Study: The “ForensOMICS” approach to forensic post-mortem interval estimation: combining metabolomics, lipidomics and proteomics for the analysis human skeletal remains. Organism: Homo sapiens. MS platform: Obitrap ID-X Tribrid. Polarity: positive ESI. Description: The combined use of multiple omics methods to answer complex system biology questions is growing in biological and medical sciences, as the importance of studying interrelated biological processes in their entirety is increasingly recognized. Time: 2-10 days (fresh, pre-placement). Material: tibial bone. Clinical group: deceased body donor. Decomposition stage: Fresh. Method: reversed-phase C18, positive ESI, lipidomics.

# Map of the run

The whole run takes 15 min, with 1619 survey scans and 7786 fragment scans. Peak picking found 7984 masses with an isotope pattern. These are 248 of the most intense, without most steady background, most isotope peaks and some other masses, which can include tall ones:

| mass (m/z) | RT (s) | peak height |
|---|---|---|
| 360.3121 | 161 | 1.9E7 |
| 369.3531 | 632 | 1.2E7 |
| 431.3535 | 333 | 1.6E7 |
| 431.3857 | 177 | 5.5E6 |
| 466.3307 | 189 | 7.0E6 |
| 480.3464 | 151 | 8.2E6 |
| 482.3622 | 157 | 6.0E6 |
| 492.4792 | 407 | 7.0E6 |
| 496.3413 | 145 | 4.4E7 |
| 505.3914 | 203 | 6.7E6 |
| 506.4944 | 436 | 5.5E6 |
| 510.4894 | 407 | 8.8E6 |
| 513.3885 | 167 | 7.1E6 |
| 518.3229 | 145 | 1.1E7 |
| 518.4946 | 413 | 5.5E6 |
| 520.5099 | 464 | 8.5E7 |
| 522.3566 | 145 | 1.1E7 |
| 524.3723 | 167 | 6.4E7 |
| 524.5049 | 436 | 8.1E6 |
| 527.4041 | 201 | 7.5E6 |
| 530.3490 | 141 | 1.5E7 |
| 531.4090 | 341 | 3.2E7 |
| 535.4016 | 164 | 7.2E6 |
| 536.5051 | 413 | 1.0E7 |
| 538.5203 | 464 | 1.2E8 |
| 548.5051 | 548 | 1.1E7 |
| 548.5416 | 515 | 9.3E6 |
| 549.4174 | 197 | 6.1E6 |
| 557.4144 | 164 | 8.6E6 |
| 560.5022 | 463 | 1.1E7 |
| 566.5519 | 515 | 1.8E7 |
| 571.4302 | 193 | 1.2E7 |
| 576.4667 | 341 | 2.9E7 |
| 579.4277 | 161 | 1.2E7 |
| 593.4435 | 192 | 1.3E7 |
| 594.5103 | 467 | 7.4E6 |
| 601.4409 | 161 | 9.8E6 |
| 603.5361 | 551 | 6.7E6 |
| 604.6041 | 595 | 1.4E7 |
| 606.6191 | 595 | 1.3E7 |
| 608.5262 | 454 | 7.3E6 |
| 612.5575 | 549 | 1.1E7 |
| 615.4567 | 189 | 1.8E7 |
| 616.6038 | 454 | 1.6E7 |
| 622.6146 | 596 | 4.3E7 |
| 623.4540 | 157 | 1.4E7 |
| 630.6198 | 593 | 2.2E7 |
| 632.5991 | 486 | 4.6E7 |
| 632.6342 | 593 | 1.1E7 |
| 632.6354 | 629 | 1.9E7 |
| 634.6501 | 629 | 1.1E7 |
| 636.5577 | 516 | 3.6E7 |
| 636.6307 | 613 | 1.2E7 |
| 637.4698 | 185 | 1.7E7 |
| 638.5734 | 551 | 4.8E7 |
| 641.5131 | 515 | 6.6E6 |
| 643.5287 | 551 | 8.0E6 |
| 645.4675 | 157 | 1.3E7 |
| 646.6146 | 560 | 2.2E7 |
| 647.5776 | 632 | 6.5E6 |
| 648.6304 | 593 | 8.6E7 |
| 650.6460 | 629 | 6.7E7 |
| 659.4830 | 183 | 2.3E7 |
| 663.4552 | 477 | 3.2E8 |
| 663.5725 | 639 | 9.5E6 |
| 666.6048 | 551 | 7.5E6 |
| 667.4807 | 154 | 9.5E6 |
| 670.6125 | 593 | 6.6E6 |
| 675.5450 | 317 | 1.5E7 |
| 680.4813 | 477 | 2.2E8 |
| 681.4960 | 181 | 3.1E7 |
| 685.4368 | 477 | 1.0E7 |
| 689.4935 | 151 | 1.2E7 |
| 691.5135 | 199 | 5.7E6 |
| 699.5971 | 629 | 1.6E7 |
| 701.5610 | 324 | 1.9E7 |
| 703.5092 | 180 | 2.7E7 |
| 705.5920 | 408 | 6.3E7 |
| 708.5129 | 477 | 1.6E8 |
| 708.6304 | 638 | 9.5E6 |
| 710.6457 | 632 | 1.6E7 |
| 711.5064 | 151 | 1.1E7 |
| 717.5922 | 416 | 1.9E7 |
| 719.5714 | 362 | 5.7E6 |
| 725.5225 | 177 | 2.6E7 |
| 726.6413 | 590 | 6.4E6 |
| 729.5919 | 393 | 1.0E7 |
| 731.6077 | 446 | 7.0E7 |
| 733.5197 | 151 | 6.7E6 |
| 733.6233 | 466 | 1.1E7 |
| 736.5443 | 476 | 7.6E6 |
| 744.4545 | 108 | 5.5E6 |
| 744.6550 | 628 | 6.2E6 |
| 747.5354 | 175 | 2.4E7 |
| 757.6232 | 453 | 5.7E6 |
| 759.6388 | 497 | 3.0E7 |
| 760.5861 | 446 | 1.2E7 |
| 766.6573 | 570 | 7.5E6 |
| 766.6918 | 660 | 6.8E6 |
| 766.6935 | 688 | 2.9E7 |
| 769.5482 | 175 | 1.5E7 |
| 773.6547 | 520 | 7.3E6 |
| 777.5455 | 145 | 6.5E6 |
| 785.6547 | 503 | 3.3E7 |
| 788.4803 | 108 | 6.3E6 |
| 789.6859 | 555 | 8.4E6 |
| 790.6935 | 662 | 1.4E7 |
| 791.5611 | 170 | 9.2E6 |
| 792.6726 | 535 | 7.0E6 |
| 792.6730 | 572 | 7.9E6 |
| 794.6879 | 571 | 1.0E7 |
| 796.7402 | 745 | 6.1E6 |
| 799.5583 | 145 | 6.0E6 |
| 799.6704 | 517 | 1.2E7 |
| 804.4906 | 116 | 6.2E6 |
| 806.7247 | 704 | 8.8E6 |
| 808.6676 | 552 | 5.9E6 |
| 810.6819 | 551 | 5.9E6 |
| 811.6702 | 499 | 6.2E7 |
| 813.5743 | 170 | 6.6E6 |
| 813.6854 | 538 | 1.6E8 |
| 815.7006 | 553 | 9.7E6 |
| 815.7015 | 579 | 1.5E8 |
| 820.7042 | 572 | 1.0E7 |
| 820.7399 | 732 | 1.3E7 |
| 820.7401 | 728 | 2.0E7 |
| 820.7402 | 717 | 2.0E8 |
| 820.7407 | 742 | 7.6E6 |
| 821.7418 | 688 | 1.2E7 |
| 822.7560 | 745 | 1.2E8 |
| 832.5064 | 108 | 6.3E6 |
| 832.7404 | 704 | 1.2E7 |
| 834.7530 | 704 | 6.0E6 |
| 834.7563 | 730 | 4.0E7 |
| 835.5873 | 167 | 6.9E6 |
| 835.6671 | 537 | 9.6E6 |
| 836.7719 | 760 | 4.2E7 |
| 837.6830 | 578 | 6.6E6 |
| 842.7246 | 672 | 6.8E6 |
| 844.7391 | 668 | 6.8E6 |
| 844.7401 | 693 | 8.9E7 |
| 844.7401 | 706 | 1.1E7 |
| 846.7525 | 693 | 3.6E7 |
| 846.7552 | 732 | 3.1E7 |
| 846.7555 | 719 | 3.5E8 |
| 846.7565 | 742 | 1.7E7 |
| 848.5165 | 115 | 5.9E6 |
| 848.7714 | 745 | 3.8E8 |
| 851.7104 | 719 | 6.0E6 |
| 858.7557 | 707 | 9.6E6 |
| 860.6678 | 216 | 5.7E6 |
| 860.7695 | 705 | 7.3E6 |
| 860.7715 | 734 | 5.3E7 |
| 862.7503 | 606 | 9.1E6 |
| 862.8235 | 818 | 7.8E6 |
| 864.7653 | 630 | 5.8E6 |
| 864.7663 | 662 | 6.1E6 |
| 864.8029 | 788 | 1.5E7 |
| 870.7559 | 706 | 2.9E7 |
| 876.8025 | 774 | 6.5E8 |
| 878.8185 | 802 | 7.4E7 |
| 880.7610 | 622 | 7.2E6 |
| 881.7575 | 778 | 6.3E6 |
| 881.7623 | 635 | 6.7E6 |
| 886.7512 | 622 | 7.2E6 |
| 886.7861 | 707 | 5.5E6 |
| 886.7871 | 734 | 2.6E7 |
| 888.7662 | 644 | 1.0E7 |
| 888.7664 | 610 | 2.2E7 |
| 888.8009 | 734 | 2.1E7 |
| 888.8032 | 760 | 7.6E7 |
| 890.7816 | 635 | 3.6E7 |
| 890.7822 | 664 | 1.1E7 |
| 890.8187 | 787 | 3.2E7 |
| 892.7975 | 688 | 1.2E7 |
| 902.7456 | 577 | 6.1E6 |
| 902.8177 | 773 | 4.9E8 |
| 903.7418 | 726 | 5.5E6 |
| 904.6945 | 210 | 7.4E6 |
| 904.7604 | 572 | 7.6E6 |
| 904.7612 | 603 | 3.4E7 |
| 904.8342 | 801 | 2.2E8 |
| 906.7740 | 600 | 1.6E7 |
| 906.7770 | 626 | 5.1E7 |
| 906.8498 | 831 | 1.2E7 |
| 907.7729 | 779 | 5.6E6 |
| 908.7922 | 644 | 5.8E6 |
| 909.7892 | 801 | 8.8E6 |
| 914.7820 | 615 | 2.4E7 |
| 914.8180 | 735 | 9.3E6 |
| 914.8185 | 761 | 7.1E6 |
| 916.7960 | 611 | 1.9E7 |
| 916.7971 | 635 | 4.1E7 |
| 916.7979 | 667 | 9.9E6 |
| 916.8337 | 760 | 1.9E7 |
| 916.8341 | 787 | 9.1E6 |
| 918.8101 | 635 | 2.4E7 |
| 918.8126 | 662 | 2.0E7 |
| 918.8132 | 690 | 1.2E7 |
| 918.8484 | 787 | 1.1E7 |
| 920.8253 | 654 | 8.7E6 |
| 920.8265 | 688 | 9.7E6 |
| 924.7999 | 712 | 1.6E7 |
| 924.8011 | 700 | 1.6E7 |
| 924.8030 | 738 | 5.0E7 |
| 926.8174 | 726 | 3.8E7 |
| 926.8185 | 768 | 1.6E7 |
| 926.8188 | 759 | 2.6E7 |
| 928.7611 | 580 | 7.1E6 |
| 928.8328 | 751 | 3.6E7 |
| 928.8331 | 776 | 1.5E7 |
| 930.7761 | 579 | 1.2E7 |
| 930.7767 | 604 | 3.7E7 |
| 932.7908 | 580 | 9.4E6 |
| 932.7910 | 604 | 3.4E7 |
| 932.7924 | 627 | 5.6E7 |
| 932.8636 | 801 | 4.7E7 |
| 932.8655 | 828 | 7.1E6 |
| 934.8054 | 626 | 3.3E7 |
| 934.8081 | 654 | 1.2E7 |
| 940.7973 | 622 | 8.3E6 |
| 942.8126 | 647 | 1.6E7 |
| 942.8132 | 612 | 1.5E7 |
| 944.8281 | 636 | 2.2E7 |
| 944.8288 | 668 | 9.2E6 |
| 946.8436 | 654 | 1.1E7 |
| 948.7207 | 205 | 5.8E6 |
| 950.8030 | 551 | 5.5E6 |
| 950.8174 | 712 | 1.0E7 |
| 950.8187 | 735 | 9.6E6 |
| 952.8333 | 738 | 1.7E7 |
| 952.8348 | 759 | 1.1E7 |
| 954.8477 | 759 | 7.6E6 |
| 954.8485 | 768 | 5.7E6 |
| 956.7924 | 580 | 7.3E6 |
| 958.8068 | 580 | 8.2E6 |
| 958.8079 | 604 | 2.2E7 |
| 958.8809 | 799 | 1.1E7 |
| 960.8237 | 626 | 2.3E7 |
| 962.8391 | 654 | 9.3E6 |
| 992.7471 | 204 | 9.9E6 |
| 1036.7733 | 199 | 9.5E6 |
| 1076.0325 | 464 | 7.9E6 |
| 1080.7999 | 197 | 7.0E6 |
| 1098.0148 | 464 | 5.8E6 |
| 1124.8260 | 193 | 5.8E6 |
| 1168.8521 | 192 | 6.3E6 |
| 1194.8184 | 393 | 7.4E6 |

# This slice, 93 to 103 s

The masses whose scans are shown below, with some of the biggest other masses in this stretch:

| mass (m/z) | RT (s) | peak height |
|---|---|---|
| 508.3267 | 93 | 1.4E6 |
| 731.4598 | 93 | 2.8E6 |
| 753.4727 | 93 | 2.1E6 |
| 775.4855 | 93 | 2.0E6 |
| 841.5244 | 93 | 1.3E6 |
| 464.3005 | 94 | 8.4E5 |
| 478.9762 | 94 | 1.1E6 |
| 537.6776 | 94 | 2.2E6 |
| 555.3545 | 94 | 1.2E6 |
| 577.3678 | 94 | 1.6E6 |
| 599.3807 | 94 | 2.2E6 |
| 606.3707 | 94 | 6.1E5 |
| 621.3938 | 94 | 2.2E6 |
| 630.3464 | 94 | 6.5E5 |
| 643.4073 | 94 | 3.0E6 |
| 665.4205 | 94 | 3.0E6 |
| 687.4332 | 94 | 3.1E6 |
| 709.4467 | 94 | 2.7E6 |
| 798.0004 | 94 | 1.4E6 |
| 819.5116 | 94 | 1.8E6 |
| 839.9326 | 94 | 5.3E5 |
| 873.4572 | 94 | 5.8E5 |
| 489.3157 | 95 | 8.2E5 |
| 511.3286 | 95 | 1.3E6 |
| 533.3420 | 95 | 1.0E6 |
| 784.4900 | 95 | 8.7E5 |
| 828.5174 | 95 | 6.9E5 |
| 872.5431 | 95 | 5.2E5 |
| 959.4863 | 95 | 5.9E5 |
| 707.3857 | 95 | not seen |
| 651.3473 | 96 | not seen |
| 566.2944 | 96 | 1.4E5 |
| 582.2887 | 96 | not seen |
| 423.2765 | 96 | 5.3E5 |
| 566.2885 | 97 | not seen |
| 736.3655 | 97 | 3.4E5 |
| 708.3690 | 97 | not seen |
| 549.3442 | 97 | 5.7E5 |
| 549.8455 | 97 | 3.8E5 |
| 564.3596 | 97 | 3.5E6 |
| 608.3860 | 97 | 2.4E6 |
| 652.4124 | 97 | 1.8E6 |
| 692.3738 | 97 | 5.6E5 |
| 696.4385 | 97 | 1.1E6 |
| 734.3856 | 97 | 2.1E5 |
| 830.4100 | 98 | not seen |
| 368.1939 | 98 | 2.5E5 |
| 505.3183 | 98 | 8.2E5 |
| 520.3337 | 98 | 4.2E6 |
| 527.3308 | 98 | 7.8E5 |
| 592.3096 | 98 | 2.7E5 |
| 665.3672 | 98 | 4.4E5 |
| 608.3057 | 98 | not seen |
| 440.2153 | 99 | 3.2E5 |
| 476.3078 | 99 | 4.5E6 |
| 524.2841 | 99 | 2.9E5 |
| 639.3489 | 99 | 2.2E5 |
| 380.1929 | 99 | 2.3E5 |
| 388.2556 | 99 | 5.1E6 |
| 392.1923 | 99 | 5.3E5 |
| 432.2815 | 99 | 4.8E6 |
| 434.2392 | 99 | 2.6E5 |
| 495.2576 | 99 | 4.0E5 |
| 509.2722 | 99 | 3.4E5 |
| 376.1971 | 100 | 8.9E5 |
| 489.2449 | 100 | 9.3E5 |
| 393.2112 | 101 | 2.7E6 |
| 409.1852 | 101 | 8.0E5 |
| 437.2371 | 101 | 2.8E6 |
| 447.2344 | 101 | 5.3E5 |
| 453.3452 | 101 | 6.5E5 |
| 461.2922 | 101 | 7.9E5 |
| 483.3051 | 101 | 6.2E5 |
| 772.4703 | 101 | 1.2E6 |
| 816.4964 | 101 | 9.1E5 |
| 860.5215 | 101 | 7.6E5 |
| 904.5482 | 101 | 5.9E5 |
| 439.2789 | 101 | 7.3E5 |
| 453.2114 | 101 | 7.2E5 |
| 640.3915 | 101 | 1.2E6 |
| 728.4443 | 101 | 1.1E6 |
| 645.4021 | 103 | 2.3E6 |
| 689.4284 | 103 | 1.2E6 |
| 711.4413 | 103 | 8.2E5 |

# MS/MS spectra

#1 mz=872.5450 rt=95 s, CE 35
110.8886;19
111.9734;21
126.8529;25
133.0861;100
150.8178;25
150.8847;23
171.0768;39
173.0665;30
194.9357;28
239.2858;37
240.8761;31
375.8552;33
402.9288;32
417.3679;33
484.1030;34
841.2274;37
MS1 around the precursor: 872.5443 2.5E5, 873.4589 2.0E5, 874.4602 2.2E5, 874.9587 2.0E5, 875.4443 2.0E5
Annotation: Fragments with one fitting formula: 171.0768 C7H11N2O3+.

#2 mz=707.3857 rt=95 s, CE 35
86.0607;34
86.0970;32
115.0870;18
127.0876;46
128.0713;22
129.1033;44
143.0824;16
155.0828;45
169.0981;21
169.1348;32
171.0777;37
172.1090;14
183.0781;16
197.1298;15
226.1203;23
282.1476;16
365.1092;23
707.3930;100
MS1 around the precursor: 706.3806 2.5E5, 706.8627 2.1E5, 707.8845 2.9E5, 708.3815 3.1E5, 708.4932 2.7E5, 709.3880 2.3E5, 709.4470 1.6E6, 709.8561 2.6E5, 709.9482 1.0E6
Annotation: Fragments with one fitting formula: 128.0713 C6H10NO2+, 115.0870 C5H11N2O+, 86.0970 C5H12N+, 86.0607 C4H8NO+. Possible markers: 86.0970 (leucine or isoleucine immonium).

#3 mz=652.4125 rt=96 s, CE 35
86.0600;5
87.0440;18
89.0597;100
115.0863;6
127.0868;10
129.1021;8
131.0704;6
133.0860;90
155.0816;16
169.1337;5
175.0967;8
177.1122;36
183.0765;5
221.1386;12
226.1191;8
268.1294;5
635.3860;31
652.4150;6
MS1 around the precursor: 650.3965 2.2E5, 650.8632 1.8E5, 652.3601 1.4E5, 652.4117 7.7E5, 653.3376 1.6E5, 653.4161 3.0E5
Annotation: Ion formula C28H62NO15+; adduct and structure open. (p = 0.94).
Peak formulas, by exact mass:
  m/z 652.4150 C28H62NO15+ (precursor)
  m/z 635.3860 C28H59O15+ loss of NH3
  m/z 221.1386 C10H21O5+
  m/z 177.1122 C8H17O4+
  m/z 175.0967 C8H15O4+
  m/z 131.0704 C6H11O3+
  m/z 89.0597 C4H9O2+
  m/z 87.0440 C4H7O2+

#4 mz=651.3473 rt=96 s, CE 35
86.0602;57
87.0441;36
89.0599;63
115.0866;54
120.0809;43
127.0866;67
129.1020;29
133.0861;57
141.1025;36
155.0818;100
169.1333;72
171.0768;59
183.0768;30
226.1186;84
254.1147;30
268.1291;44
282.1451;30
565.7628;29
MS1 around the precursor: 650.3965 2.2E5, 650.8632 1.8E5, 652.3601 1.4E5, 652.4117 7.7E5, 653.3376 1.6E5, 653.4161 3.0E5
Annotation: Fragments with one fitting formula: 171.0768 C7H11N2O3+, 155.0818 C7H11N2O2+, 141.1025 C7H13N2O+, 129.1020 C6H13N2O+, 127.0866 C6H11N2O+, 120.0809 C8H10N+, 115.0866 C5H11N2O+, 89.0599 C4H9O2+, 87.0441 C4H7O2+, 86.0602 C4H8NO+. Possible markers: 120.0809 (phenylalanine immonium), 89.0599 (polyethylene glycol unit).

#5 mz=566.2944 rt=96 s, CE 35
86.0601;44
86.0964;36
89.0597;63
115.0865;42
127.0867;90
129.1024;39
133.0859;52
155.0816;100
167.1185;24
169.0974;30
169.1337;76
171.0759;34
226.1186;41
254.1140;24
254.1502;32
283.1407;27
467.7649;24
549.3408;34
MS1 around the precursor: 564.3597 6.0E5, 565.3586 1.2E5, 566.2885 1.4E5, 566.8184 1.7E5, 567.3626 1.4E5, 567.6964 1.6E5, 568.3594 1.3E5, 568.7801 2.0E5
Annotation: Fragments with one fitting formula: 171.0759 C7H11N2O3+, 169.1337 C9H17N2O+, 169.0974 C8H13N2O2+, 167.1185 C9H15N2O+, 155.0816 C7H11N2O2+, 129.1024 C6H13N2O+, 127.0867 C6H11N2O+, 115.0865 C5H11N2O+, 89.0597 C4H9O2+, 86.0964 C5H12N+, 86.0601 C4H8NO+. Possible markers: 89.0597 (polyethylene glycol unit), 86.0964 (leucine or isoleucine immonium).

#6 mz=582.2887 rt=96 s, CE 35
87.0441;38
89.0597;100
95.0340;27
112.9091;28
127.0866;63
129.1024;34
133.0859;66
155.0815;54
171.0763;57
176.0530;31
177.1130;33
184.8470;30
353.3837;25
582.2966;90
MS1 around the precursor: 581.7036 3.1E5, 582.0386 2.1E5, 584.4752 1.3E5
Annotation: Fragments with one fitting formula: 171.0763 C7H11N2O3+, 155.0815 C7H11N2O2+, 129.1024 C6H13N2O+, 127.0866 C6H11N2O+, 89.0597 C4H9O2+, 87.0441 C4H7O2+. Possible markers: 89.0597 (polyethylene glycol unit).

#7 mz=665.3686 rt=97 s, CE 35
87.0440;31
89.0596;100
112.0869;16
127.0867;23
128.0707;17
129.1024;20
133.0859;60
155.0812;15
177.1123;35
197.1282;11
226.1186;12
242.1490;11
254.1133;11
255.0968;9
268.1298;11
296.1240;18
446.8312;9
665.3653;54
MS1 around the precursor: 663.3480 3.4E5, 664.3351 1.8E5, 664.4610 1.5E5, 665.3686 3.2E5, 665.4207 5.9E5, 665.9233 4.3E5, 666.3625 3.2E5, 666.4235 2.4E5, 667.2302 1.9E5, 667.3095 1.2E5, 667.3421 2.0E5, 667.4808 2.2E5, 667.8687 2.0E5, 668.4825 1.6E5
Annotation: Fragments with one fitting formula: 129.1024 C6H13N2O+, 128.0707 C6H10NO2+, 127.0867 C6H11N2O+, 112.0869 C5H10N3+, 89.0596 C4H9O2+, 87.0440 C4H7O2+. Possible markers: 89.0596 (polyethylene glycol unit). The spectrum may be mixed.

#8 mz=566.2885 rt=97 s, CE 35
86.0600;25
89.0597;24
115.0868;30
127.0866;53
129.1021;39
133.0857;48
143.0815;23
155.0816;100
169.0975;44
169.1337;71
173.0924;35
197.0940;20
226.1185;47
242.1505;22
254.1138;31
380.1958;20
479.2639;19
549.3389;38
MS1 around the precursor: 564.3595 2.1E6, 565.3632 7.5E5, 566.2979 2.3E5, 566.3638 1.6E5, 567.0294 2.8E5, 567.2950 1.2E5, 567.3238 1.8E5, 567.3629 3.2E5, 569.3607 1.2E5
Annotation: Fragments with one fitting formula: 173.0924 C7H13N2O3+, 169.1337 C9H17N2O+, 169.0975 C8H13N2O2+, 155.0816 C7H11N2O2+, 143.0815 C6H11N2O2+, 129.1021 C6H13N2O+, 127.0866 C6H11N2O+, 115.0868 C5H11N2O+, 89.0597 C4H9O2+, 86.0600 C4H8NO+. Possible markers: 89.0597 (polyethylene glycol unit).

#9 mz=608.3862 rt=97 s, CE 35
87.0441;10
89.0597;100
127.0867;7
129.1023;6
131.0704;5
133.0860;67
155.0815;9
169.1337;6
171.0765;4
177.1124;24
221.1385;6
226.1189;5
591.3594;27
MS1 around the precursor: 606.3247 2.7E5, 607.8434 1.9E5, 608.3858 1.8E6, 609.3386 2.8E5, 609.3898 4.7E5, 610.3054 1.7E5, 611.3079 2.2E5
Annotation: Formula C26H54O14, ion [M+NH4]+. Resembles HO-PEG13-OH (OCCOCCOCCOCCOCCOCCOCCOCCOCCOCCOCCOCCOCCO) but not peak for peak; possibly an isomer.
Peak formulas, by exact mass:
  m/z 221.1385 C10H21O5+
  m/z 177.1124 C8H17O4+
  m/z 89.0597 C4H9O2+
  m/z 87.0441 C4H7O2+

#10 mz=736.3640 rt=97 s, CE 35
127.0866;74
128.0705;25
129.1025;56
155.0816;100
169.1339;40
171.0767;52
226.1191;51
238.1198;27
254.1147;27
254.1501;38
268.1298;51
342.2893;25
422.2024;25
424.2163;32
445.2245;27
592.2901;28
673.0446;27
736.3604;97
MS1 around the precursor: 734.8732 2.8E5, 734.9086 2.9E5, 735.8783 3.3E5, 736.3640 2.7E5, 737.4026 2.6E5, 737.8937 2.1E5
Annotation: Fragments with one fitting formula: 171.0767 C7H11N2O3+, 169.1339 C9H17N2O+, 155.0816 C7H11N2O2+, 129.1025 C6H13N2O+, 128.0705 C6H10NO2+, 127.0866 C6H11N2O+. The spectrum may be mixed.

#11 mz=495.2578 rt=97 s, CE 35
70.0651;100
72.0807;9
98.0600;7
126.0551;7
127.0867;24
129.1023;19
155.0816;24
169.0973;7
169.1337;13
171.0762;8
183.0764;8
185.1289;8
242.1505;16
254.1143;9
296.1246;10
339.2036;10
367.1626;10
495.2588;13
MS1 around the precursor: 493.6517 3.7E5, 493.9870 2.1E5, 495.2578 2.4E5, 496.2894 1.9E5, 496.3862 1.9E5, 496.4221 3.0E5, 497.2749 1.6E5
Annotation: Ion formula probably C22H35N6O7+. (p = 0.67).
Peak formulas, by exact mass:
  m/z 495.2588 C22H35N6O7+ (precursor)
  m/z 339.2036 C16H27N4O4+
  m/z 296.1246 C13H18N3O5+
  m/z 254.1143 C11H16N3O4+
  m/z 242.1505 C11H20N3O3+
  m/z 185.1289 C9H17N2O2+
  m/z 183.0764 C8H11N2O3+
  m/z 171.0762 C7H11N2O3+
  m/z 169.1337 C9H17N2O+
  m/z 169.0973 C8H13N2O2+
  m/z 155.0816 C7H11N2O2+
  m/z 129.1023 C6H13N2O+
  m/z 127.0867 C6H11N2O+
  m/z 126.0551 C6H8NO2+
  m/z 98.0600 C5H8NO+
  m/z 72.0807 C4H10N+
  m/z 70.0651 C4H8N+

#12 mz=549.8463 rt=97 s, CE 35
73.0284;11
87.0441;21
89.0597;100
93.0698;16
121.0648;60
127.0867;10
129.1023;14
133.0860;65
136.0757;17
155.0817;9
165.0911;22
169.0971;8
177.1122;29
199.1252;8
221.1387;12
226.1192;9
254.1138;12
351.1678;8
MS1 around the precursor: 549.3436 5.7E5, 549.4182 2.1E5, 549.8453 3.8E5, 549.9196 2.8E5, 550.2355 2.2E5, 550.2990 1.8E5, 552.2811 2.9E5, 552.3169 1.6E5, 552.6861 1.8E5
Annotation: Fragments with one fitting formula: 169.0971 C8H13N2O2+, 155.0817 C7H11N2O2+, 136.0757 C8H10NO+, 129.1023 C6H13N2O+, 127.0867 C6H11N2O+, 121.0648 C8H9O+, 93.0698 C7H9+, 89.0597 C4H9O2+, 87.0441 C4H7O2+, 73.0284 C3H5O2+. Possible markers: 136.0757 (tyrosine immonium), 89.0597 (polyethylene glycol unit). The spectrum may be mixed.

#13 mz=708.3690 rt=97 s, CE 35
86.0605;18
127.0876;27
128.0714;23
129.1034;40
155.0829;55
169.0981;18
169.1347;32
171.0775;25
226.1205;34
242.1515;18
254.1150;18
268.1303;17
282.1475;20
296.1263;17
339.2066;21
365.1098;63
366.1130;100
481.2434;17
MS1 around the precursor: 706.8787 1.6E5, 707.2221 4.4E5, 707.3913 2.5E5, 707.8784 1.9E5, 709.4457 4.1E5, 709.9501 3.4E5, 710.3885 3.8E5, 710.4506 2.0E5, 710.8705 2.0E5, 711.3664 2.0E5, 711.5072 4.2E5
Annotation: Best formula C40H46FN7O4 as [M+H]+; not identified further.
Peak formulas, by exact mass:
  m/z 481.2434 C24H31N7O4+•
  m/z 365.1098 C24H14FN2O+
  m/z 339.2066 C21H27N2O2+
  m/z 282.1475 C11H17FN7O+
  m/z 254.1150 C12H12N7+
  m/z 155.0829 C4H12FN2O3+
  m/z 128.0714 C6H10NO2+
  m/z 86.0605 C4H8NO+

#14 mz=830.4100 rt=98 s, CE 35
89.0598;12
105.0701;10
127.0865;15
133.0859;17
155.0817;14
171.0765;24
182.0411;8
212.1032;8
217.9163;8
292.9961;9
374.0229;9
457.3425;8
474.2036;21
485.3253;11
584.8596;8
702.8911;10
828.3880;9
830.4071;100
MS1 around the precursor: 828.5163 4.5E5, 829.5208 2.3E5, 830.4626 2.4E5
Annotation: Fragments with one fitting formula: 171.0765 C7H11N2O3+, 155.0817 C7H11N2O2+, 127.0865 C6H11N2O+, 105.0701 C8H9+, 89.0598 C4H9O2+. Possible markers: 89.0598 (polyethylene glycol unit).

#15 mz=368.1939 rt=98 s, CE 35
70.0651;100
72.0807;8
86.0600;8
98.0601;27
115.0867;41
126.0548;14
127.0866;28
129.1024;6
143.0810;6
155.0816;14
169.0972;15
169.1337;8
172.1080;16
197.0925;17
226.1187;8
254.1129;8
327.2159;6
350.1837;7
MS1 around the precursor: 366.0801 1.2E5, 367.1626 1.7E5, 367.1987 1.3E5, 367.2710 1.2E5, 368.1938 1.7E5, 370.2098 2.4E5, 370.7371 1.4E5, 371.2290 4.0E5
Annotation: C16H26N5O5+; most likely C16H25N5O5 as [M+H]+. No structure assigned. (p = 0.90).
Peak formulas, by exact mass:
  m/z 350.1837 C16H24N5O4+ loss of H2O
  m/z 254.1129 C11H16N3O4+
  m/z 226.1187 C10H16N3O3+
  m/z 197.0925 C9H13N2O3+
  m/z 172.1080 C7H14N3O2+
  m/z 169.1337 C9H17N2O+
  m/z 169.0972 C8H13N2O2+
  m/z 155.0816 C7H11N2O2+
  m/z 143.0810 C6H11N2O2+
  m/z 129.1024 C6H13N2O+
  m/z 127.0866 C6H11N2O+
  m/z 126.0548 C6H8NO2+
  m/z 115.0867 C5H11N2O+
  m/z 98.0601 C5H8NO+
  m/z 86.0600 C4H8NO+
  m/z 72.0807 C4H10N+
  m/z 70.0651 C4H8N+
Candidates for C16H25N5O5 [M+H]+, with the chance of each:
  CC(NC(=O)C1CCCN1C=O)C(=O)NCC(=O)N1CCCC1C(N)=O (in silico), p=20%
  other, p=80%

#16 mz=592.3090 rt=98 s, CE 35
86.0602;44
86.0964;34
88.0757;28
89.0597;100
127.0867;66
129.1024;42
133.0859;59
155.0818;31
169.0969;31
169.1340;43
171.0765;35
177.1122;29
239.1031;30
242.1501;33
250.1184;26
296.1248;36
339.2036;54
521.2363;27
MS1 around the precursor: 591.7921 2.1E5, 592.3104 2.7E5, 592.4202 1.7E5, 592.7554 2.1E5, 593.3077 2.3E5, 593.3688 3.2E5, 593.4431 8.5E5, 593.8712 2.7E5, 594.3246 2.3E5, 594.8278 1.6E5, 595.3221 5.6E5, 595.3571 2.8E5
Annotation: Fragments with one fitting formula: 171.0765 C7H11N2O3+, 169.1340 C9H17N2O+, 169.0969 C8H13N2O2+, 155.0818 C7H11N2O2+, 129.1024 C6H13N2O+, 127.0867 C6H11N2O+, 89.0597 C4H9O2+, 88.0757 C4H10NO+, 86.0964 C5H12N+, 86.0602 C4H8NO+. Possible markers: 89.0597 (polyethylene glycol unit), 86.0964 (leucine or isoleucine immonium). The spectrum may be mixed.

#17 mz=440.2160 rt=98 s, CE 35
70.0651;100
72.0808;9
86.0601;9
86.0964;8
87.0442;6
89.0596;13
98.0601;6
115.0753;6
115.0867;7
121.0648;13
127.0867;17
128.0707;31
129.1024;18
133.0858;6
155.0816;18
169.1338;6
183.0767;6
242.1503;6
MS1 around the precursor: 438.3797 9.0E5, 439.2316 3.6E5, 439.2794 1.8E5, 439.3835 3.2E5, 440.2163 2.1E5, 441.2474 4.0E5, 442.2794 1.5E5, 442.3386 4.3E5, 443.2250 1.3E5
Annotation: Ranked ion formulas (unconfirmed): C19H30N5O7+, score 0.12. Fragments with one fitting formula: 169.1338 C9H17N2O+, 155.0816 C7H11N2O2+, 129.1024 C6H13N2O+, 128.0707 C6H10NO2+, 127.0867 C6H11N2O+, 121.0648 C8H9O+, 115.0867 C5H11N2O+, 115.0753 C6H11O2+, 98.0601 C5H8NO+, 89.0596 C4H9O2+, 87.0442 C4H7O2+, 86.0964 C5H12N+, 86.0601 C4H8NO+, 72.0808 C4H10N+, 70.0651 C4H8N+. Possible markers: 70.0651 (proline immonium).

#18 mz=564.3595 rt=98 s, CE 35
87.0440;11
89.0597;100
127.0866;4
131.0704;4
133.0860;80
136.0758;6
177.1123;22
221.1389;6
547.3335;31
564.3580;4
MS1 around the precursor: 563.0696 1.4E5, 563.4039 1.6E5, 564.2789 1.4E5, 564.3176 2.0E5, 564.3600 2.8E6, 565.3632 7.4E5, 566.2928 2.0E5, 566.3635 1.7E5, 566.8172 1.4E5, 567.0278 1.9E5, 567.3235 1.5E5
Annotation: Formula C24H50O13, ion [M+NH4]+. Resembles dodecaethylene glycol (OCCOCCOCCOCCOCCOCCOCCOCCOCCOCCOCCOCCO) but not peak for peak; possibly an isomer.
Peak formulas, by exact mass:
  m/z 564.3580 C24H54NO13+ (precursor)
  m/z 547.3335 C24H51O13+ loss of NH3
  m/z 221.1389 C10H21O5+
  m/z 177.1123 C8H17O4+
  m/z 131.0704 C6H11O3+
  m/z 89.0597 C4H9O2+
  m/z 87.0440 C4H7O2+

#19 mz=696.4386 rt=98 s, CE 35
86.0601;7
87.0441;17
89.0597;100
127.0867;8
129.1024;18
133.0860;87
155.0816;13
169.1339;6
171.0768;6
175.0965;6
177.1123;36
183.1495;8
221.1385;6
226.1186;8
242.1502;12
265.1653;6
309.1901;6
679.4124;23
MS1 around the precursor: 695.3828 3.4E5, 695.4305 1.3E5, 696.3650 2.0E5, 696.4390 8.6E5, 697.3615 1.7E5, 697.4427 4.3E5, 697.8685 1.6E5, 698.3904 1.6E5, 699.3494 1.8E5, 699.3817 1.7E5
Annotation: [M+NH4]+ of C30H62O16, probably HO-PEG15-OH, OCCOCCOCCOCCOCCOCCOCCOCCOCCOCCOCCOCCOCCOCCOCCO. (p = 0.88).
Peak formulas, by exact mass:
  m/z 679.4124 C30H63O16+ loss of NH3
  m/z 309.1901 C14H29O7+ (piece *CCOCCOCCOCCOCCOCCOCCO)
  m/z 265.1653 C12H25O6+ (piece *CCOCCOCCOCCOCCOCCO)
  m/z 221.1385 C10H21O5+ (piece *CCOCCOCCOCCOCCO)
  m/z 177.1123 C8H17O4+ (piece *CCOCCOCCOCCO)
  m/z 175.0965 C8H15O4+
  m/z 89.0597 C4H9O2+ (piece *CCOCCO)
  m/z 87.0441 C4H7O2+
Candidates for C30H62O16 [M+NH4]+, with the chance of each:
  HO-PEG15-OH, OCCOCCOCCOCCOCCOCCOCCOCCOCCOCCOCCOCCOCCOCCOCCO, p=88%
  other, p=12%

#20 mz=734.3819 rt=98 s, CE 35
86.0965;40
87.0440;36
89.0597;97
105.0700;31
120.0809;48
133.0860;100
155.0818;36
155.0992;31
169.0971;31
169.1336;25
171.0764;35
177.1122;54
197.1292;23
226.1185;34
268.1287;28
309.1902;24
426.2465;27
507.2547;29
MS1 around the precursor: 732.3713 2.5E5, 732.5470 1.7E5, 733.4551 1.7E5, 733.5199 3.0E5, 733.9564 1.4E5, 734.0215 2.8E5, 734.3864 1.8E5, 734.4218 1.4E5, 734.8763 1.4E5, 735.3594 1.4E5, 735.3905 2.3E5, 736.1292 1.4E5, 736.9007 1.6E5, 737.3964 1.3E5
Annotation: Fragments with one fitting formula: 171.0764 C7H11N2O3+, 169.1336 C9H17N2O+, 169.0971 C8H13N2O2+, 155.0818 C7H11N2O2+, 120.0809 C8H10N+, 105.0700 C8H9+, 89.0597 C4H9O2+, 87.0440 C4H7O2+, 86.0965 C5H12N+. Possible markers: 120.0809 (phenylalanine immonium), 89.0597 (polyethylene glycol unit), 86.0965 (leucine or isoleucine immonium). The spectrum may be mixed.

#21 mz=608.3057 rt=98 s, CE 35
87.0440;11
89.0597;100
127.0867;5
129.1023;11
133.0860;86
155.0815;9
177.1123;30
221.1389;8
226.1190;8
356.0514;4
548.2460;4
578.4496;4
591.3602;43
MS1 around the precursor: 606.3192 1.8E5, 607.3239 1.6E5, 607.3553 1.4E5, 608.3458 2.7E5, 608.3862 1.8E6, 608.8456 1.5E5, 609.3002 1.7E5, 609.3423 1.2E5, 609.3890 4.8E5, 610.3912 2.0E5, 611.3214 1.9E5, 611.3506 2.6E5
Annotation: Fragments with one fitting formula: 155.0815 C7H11N2O2+, 129.1023 C6H13N2O+, 89.0597 C4H9O2+, 87.0440 C4H7O2+. Possible markers: 89.0597 (polyethylene glycol unit).

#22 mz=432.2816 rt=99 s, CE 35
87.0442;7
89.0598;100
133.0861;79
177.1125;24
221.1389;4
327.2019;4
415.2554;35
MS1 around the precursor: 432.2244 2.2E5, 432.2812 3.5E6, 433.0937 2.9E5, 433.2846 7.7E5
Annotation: [M+NH4]+ of C18H38O10; best candidate, uncertain: Nonaethylene glycol, OCCOCCOCCOCCOCCOCCOCCOCCOCCO. (p = 0.61).
Peak formulas, by exact mass:
  m/z 415.2554 C18H39O10+ loss of NH3
  m/z 327.2019 C14H31O8+
  m/z 221.1389 C10H21O5+
  m/z 177.1125 C8H17O4+
  m/z 89.0598 C4H9O2+
  m/z 87.0442 C4H7O2+
Candidates for C18H38O10 [M+NH4]+, with the chance of each:
  Nonaethylene glycol, OCCOCCOCCOCCOCCOCCOCCOCCOCCO, p=61%
  other, p=39%

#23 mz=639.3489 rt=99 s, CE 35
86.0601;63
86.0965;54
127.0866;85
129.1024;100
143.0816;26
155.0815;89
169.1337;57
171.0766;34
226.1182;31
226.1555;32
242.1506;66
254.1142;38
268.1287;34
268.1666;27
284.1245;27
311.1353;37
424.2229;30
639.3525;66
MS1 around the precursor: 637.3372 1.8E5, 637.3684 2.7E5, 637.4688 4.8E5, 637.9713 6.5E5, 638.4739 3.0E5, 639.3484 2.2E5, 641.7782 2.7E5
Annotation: Fragments with one fitting formula: 171.0766 C7H11N2O3+, 169.1337 C9H17N2O+, 155.0815 C7H11N2O2+, 143.0816 C6H11N2O2+, 129.1024 C6H13N2O+, 127.0866 C6H11N2O+, 86.0965 C5H12N+, 86.0601 C4H8NO+. Possible markers: 86.0965 (leucine or isoleucine immonium).

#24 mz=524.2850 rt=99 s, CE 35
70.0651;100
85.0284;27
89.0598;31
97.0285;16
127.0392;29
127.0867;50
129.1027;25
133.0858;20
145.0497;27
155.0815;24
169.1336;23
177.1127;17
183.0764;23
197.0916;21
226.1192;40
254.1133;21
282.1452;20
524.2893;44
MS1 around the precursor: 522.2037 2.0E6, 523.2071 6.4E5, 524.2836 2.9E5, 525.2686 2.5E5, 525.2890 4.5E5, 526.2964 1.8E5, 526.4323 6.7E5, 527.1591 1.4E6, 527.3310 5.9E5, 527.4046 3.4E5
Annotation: Fragments with one fitting formula: 169.1336 C9H17N2O+, 155.0815 C7H11N2O2+, 145.0497 C6H9O4+, 129.1027 C6H13N2O+, 127.0867 C6H11N2O+, 127.0392 C6H7O3+, 97.0285 C5H5O2+, 89.0598 C4H9O2+, 85.0284 C4H5O2+, 70.0651 C4H8N+. Possible markers: 89.0598 (polyethylene glycol unit), 70.0651 (proline immonium).

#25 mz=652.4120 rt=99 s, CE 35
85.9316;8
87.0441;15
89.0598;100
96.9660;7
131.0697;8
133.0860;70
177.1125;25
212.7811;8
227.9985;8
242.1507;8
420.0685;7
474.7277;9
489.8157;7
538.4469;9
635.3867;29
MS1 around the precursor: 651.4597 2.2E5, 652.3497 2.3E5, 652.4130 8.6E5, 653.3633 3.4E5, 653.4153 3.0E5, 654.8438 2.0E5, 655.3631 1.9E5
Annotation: Level 3: C28H58O15 | [M+NH4]+ | HO-PEG14-OH or isomer | OCCOCCOCCOCCOCCOCCOCCOCCOCCOCCOCCOCCOCCOCCO.
Peak formulas, by exact mass:
  m/z 635.3867 C28H59O15+ loss of NH3
  m/z 177.1125 C8H17O4+
  m/z 131.0697 C6H11O3+
  m/z 89.0598 C4H9O2+
  m/z 87.0441 C4H7O2+

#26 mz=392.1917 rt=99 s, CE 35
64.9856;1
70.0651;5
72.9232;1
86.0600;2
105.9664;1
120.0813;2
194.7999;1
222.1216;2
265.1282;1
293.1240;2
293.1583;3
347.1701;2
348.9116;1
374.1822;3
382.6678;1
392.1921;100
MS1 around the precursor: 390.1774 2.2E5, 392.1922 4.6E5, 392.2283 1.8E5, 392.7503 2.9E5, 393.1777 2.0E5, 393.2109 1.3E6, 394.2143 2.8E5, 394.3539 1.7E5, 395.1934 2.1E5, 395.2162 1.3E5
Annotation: Neutral losses: CH3NO to 347.1701. Fragments with one fitting formula: 120.0813 C8H10N+, 86.0600 C4H8NO+, 70.0651 C4H8N+. Possible markers: 120.0813 (phenylalanine immonium), 70.0651 (proline immonium). The spectrum may be mixed.

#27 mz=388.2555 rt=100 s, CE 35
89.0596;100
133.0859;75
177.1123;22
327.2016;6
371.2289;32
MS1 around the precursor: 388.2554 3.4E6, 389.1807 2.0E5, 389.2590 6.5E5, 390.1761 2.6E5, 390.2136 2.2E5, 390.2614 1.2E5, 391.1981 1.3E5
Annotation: [M+NH4]+ of C16H34O9; best candidate, uncertain: Octaethylene glycol, OCCOCCOCCOCCOCCOCCOCCOCCO. (p = 0.51).
Peak formulas, by exact mass:
  m/z 371.2289 C16H35O9+ loss of NH3
  m/z 327.2016 C14H31O8+ loss of C2H7NO
  m/z 177.1123 C8H17O4+
  m/z 89.0596 C4H9O2+
Candidates for C16H34O9 [M+NH4]+, with the chance of each:
  Octaethylene glycol, OCCOCCOCCOCCOCCOCCOCCOCCO, p=51%
  other, p=49%

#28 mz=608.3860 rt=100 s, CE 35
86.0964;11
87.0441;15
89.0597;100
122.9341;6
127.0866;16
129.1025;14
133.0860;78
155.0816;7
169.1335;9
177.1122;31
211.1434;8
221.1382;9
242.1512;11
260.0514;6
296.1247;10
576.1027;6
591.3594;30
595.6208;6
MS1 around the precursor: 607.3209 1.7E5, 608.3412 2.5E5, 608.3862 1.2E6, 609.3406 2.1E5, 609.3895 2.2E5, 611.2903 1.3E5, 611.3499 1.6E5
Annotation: Ion formula C26H58NO14+; adduct and structure open. (p = 0.97).
Peak formulas, by exact mass:
  m/z 591.3594 C26H55O14+ loss of NH3
  m/z 221.1382 C10H21O5+
  m/z 177.1122 C8H17O4+
  m/z 89.0597 C4H9O2+
  m/z 87.0441 C4H7O2+

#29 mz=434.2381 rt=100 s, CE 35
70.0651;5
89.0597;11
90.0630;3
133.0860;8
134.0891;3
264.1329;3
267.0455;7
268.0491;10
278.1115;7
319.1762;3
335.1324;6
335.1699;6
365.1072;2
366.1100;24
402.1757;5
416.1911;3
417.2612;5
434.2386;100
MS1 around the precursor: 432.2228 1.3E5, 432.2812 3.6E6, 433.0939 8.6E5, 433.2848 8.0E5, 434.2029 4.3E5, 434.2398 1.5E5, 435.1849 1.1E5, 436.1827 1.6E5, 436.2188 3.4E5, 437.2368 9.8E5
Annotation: Fragments with one fitting formula: 89.0597 C4H9O2+, 70.0651 C4H8N+. Possible markers: 89.0597 (polyethylene glycol unit), 70.0651 (proline immonium). The spectrum may be mixed.

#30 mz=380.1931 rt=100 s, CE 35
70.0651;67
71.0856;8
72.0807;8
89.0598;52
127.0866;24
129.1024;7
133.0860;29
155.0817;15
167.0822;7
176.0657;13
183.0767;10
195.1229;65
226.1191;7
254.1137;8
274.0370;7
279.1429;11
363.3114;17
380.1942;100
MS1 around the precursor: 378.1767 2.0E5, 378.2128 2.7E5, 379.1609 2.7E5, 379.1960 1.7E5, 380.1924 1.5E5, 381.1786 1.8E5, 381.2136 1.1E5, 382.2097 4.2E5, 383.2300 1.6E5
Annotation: Ranked ion formulas (unconfirmed): C17H26N5O5+, score 0.39. Fragments with one fitting formula: 167.0822 C8H11N2O2+, 155.0817 C7H11N2O2+, 129.1024 C6H13N2O+, 127.0866 C6H11N2O+, 89.0598 C4H9O2+, 72.0807 C4H10N+, 71.0856 C5H11+, 70.0651 C4H8N+. Possible markers: 89.0598 (polyethylene glycol unit), 70.0651 (proline immonium).

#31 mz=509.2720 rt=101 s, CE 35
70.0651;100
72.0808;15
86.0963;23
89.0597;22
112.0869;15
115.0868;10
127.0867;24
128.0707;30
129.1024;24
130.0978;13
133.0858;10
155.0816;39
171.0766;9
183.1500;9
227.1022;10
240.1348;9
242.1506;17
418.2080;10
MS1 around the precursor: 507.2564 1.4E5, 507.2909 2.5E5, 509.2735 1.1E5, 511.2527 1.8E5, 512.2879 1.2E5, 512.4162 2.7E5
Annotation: Fragments with one fitting formula: 171.0766 C7H11N2O3+, 155.0816 C7H11N2O2+, 130.0978 C5H12N3O+, 129.1024 C6H13N2O+, 128.0707 C6H10NO2+, 127.0867 C6H11N2O+, 115.0868 C5H11N2O+, 112.0869 C5H10N3+, 89.0597 C4H9O2+, 86.0963 C5H12N+, 72.0808 C4H10N+, 70.0651 C4H8N+. Possible markers: 89.0597 (polyethylene glycol unit), 86.0963 (leucine or isoleucine immonium), 70.0651 (proline immonium).

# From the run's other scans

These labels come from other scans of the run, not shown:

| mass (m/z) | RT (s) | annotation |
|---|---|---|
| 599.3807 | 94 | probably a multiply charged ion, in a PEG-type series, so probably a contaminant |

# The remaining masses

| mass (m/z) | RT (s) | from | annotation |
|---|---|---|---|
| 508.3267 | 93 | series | probably an ethoxylated polymer, in a series 44.026 Da apart in neutral mass |
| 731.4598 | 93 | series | probably an ethoxylated polymer, in a series 44.026 Da apart in neutral mass |
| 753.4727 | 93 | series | probably an ethoxylated polymer, in a series 44.026 Da apart in neutral mass |
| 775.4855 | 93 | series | probably an ethoxylated polymer, in a series 44.026 Da apart in neutral mass |
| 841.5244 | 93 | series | probably an ethoxylated polymer, in a series 44.026 Da apart in neutral mass |
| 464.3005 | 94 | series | probably an ethoxylated polymer, in a series 44.026 Da apart in neutral mass |
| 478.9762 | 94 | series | probably an ethoxylated polymer, in a series 44.026 Da apart in neutral mass |
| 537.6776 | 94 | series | probably an ethoxylated polymer, in a series 44.026 Da apart in neutral mass |
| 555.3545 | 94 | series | probably an ethoxylated polymer, in a series 44.026 Da apart in neutral mass |
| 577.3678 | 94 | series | probably an ethoxylated polymer, in a series 44.026 Da apart in neutral mass |
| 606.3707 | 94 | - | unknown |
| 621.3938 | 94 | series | probably an ethoxylated polymer, in a series 44.026 Da apart in neutral mass |
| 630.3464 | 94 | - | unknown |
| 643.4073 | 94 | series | probably an ethoxylated polymer, in a series 44.026 Da apart in neutral mass |
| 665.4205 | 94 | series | probably an ethoxylated polymer, in a series 44.026 Da apart in neutral mass |
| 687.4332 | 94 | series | probably an ethoxylated polymer, in a series 44.026 Da apart in neutral mass |
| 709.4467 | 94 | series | probably an ethoxylated polymer, in a series 44.026 Da apart in neutral mass |
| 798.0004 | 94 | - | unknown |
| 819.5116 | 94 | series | probably an ethoxylated polymer, in a series 44.026 Da apart in neutral mass |
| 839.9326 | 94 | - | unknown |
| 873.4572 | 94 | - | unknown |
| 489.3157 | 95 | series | probably an ethoxylated polymer, in a series 44.026 Da apart in neutral mass |
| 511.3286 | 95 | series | probably an ethoxylated polymer, in a series 44.026 Da apart in neutral mass |
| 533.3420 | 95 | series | probably an ethoxylated polymer, in a series 44.026 Da apart in neutral mass |
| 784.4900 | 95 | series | probably an ethoxylated polymer, in a series 44.026 Da apart in neutral mass |
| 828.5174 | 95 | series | probably an ethoxylated polymer, in a series 44.026 Da apart in neutral mass |
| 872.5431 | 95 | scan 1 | unknown |
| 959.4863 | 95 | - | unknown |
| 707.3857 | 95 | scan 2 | unknown |
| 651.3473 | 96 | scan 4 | unknown |
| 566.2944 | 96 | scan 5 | unknown |
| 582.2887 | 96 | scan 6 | unknown |
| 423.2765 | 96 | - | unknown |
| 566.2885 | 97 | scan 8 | unknown |
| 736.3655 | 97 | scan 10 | unknown |
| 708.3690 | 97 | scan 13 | probably C40H46FN7O4 [M+H]+ (not in the survey scan, so doubtful) |
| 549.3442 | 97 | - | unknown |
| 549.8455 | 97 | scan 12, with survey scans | probably an isotope peak of 549.3442 |
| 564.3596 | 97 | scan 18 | tentatively dodecaethylene glycol or an isomer, C24H50O13 [M+NH4]+, usually a lab contaminant |
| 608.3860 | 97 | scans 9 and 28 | tentatively HO-PEG13-OH or an isomer, C26H54O14 [M+NH4]+, usually a lab contaminant |
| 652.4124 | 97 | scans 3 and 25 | tentatively HO-PEG14-OH or an isomer, C28H58O15 [M+NH4]+, usually a lab contaminant |
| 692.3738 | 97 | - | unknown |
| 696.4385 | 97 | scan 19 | likely HO-PEG15-OH, C30H62O16 [M+NH4]+, usually a lab contaminant |
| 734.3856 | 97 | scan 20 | unknown |
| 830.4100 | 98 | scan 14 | unknown |
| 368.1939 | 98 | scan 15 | probably C16H25N5O5 [M+H]+ |
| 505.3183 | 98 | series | probably an ethoxylated polymer, in a series 44.026 Da apart in neutral mass |
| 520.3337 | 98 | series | probably an ethoxylated polymer, in a series 44.026 Da apart in neutral mass |
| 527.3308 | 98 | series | probably an ethoxylated polymer, in a series 44.026 Da apart in neutral mass |
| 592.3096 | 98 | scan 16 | unknown |
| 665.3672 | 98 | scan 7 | unknown |
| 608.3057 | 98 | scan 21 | unknown |
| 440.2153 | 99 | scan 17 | unknown |
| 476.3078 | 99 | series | probably an ethoxylated polymer, in a series 44.026 Da apart in neutral mass |
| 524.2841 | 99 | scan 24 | unknown |
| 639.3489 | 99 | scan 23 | unknown |
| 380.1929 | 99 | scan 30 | unknown |
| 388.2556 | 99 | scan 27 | tentatively Octaethylene glycol, C16H34O9 [M+NH4]+, usually a lab contaminant |
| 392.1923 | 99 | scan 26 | unknown |
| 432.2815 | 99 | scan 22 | tentatively Nonaethylene glycol, C18H38O10 [M+NH4]+, usually a lab contaminant |
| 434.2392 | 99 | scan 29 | unknown |
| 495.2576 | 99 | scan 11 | tentatively C22H35N6O7+ |
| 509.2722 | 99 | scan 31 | unknown |
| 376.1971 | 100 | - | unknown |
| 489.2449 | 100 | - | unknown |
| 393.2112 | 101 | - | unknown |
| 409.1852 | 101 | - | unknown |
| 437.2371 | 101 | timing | probably [M+Na]+ of the molecule that gives 432.2815 (tentatively Nonaethylene glycol), usually a lab contaminant |
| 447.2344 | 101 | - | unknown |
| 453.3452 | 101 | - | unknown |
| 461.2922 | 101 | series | probably an ethoxylated polymer, in a series 44.026 Da apart in neutral mass |
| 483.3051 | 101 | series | probably an ethoxylated polymer, in a series 44.026 Da apart in neutral mass |
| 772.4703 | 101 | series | probably an ethoxylated polymer, in a series 44.026 Da apart in neutral mass |
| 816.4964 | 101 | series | probably an ethoxylated polymer, in a series 44.026 Da apart in neutral mass |
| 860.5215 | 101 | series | probably an ethoxylated polymer, in a series 44.026 Da apart in neutral mass |
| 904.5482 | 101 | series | probably an ethoxylated polymer, in a series 44.026 Da apart in neutral mass |
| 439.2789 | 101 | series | probably an ethoxylated polymer, in a series 44.026 Da apart in neutral mass |
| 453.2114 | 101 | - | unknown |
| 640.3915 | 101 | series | probably an ethoxylated polymer, in a series 44.026 Da apart in neutral mass |
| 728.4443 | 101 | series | probably an ethoxylated polymer, in a series 44.026 Da apart in neutral mass |
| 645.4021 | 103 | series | probably an ethoxylated polymer, in a series 44.026 Da apart in neutral mass |
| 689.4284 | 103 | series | probably an ethoxylated polymer, in a series 44.026 Da apart in neutral mass |
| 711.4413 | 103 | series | probably an ethoxylated polymer, in a series 44.026 Da apart in neutral mass |

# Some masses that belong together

- At 99 s, 2 masses probably come from one molecule, tentatively Nonaethylene glycol (C18H38O10), usually a lab contaminant: 432.2815 [M+NH4]+ and 437.2371 [M+Na]+.